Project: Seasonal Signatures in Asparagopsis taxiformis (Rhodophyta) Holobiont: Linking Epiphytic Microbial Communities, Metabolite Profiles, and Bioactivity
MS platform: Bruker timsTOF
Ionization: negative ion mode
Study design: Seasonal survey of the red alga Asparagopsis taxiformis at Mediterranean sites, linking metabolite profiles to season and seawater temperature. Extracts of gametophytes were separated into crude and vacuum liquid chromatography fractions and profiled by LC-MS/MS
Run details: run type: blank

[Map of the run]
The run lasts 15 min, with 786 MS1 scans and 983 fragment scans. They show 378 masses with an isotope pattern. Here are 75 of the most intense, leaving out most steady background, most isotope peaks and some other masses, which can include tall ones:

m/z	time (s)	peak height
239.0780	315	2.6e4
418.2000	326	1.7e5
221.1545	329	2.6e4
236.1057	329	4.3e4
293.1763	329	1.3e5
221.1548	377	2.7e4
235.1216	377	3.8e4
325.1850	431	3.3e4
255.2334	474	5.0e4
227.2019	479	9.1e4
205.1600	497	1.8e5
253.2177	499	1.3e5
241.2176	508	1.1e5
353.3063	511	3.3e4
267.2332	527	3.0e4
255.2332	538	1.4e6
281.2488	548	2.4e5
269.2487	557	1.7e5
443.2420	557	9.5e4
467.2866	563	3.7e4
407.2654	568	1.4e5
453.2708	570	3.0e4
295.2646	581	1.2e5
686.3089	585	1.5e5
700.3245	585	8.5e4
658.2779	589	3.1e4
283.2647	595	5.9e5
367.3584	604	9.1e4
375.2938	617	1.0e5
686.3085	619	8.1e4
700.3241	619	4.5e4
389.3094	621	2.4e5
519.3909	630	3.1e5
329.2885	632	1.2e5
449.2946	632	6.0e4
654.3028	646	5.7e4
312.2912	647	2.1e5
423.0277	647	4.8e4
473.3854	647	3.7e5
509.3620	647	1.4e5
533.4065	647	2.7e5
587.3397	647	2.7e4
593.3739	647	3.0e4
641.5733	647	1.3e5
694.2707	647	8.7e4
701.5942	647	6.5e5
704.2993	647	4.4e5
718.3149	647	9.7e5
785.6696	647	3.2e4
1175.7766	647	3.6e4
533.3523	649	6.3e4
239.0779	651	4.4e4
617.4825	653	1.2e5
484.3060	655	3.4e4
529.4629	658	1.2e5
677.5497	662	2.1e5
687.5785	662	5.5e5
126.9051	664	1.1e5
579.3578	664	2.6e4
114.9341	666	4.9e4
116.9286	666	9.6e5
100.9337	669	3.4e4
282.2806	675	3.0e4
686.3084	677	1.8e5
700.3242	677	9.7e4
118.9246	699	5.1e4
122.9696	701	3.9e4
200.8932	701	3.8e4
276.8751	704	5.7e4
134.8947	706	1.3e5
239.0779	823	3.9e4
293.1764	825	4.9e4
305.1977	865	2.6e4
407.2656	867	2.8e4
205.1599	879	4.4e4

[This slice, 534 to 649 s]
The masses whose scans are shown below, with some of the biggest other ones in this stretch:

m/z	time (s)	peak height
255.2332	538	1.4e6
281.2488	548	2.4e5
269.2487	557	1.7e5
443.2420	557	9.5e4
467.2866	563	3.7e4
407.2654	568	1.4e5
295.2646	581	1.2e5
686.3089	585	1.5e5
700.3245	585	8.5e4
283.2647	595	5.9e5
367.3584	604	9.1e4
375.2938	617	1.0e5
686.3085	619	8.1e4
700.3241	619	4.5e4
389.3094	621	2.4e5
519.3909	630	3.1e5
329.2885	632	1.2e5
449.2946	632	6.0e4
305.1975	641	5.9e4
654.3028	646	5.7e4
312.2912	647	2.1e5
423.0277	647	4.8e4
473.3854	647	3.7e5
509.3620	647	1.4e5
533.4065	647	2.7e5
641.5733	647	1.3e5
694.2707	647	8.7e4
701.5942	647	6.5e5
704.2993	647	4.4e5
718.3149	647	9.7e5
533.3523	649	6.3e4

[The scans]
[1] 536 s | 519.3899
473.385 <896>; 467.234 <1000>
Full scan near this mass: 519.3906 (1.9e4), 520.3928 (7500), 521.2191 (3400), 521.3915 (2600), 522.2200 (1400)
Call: Ion formula probably C28H55O8-. Some main peaks are unassigned, so the spectrum may be mixed.

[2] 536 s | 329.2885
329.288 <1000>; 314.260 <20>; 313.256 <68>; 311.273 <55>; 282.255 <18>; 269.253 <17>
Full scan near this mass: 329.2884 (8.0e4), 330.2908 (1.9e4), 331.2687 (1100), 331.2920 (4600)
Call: Ion formula probably C20H41OS-. This scan alone may not settle the call.

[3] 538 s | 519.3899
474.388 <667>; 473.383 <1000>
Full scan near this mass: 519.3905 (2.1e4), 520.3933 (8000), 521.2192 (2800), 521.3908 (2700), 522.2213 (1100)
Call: Ion formula probably C28H55O8-. Confidence 0.72.
Peak formulas, by exact mass:
m/z 473.383 C27H53O6- (CH2O2 lost)

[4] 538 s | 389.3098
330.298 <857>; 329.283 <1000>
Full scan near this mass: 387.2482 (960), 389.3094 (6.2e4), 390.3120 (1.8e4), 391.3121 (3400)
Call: Ion formula probably C22H45O3S-. Another ion of the same compound would help confirm this. Some main peaks are unassigned, so the spectrum may be mixed.

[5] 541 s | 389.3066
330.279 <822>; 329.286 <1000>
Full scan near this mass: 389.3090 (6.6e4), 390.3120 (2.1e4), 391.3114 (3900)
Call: Composition C25H41O3-; not identified further. This scan alone may not settle the call. Confidence 0.96.
Peak formulas, by exact mass:
m/z 329.286 C23H37O- (C2H4O2 lost)
Candidates for C23H38O [M+CH3COO]-, with the chance of each:
3-heptadec-7-enylphenol, CCCCCCCCCC=CCCCCCCc1cccc(O)c1 0.16
other 0.84

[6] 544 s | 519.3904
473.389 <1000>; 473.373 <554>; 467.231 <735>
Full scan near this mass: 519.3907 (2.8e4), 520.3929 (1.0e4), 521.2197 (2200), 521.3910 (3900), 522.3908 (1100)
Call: Ion formula probably C28H55O8-. This scan alone may not settle the call. Some main peaks are unassigned, so the spectrum may be mixed.

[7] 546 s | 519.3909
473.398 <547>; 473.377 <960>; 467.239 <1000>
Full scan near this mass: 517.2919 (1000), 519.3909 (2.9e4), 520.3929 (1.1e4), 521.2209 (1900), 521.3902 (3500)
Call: Ion formula probably C28H55O8-. Some main peaks are unassigned, so the spectrum may be mixed.

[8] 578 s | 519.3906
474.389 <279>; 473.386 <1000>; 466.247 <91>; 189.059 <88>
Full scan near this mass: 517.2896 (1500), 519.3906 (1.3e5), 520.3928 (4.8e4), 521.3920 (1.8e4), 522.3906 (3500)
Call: Ion formula probably C28H55O8-. Confidence 0.89.
Peak formulas, by exact mass:
m/z 473.386 C27H53O6- (CH2O2 lost)

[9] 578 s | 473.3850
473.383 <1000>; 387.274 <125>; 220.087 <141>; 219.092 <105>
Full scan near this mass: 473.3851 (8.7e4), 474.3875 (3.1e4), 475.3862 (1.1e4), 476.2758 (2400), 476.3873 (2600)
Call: Ion formula probably C27H53O6-. Another ion of the same compound would help confirm this.

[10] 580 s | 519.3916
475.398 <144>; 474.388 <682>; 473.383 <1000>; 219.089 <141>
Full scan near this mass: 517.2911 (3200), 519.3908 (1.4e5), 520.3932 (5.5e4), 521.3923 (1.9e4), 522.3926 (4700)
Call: Ion formula probably C28H55O8-. Confidence 0.72.
Peak formulas, by exact mass:
m/z 473.383 C27H53O6- (CH2O2 lost)

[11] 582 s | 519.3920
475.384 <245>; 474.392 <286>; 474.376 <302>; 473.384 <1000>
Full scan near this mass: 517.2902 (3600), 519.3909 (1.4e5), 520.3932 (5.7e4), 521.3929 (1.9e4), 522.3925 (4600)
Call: Ion formula probably C28H55O8-. Confidence 0.72.
Peak formulas, by exact mass:
m/z 473.384 C27H53O6- (CH2O2 lost)

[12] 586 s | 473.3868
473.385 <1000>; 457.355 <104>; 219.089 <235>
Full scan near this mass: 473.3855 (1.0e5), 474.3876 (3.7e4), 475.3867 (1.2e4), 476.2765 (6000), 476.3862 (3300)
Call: Ion formula probably C27H53O6-. Another ion of the same compound would help confirm this.

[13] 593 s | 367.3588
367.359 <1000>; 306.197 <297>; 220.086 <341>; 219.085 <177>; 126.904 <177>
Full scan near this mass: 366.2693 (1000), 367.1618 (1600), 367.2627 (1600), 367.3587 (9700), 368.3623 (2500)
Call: Ion formula probably C24H47O2-. This scan alone may not settle the call.

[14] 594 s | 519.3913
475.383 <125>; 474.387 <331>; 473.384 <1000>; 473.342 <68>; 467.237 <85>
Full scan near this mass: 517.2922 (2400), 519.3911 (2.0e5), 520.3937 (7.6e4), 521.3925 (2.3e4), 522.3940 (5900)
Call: Composition C28H55O8-; not identified further. This scan alone may not settle the call. Confidence 0.91.
Peak formulas, by exact mass:
m/z 473.384 C27H53O6- (CH2O2 lost)

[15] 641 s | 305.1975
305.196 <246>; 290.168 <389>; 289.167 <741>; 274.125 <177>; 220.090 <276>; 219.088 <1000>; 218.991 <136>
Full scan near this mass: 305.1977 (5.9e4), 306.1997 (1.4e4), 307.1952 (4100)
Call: Ion formula probably C15H29O6-. This scan alone may not settle the call. Confidence 0.79.
Peak formulas, by exact mass:
m/z 219.088 C9H15O6- (C6H14 lost)
m/z 289.167 C14H25O6- (CH4 lost)
m/z 305.196 C15H29O6- (precursor)

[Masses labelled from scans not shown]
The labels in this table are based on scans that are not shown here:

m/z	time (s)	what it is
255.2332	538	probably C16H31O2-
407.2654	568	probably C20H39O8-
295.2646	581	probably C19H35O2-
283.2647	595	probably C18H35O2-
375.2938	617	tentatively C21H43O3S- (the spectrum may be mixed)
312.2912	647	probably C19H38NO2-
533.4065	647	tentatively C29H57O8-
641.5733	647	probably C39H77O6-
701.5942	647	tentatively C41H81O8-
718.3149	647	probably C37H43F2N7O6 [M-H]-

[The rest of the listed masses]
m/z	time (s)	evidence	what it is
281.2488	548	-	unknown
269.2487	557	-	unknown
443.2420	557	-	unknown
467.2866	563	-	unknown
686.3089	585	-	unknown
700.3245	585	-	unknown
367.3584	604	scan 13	tentatively C24H47O2-
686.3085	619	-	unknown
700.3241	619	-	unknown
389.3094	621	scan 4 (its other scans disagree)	tentatively C22H45O3S- (the spectrum may be mixed)
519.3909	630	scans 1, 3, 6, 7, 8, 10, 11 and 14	tentatively C28H55O8- (the spectrum may be mixed)
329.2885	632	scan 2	tentatively C20H41OS-
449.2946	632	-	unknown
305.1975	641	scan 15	tentatively C15H29O6-
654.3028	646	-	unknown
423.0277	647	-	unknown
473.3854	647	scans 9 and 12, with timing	probably [M-H]- of the molecule that gives 533.4065 (tentatively C27H54O6)
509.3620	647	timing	probably [M+Cl]- of the molecule that gives 533.4065 (tentatively C27H54O6)
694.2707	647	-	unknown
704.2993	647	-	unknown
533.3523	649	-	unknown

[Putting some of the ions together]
- At 647 s, 3 masses probably come from one molecule, C27H54O6: 533.4065 [M+CH3COO]-, 473.3854 [M-H]- and 509.3620 [M+Cl]-.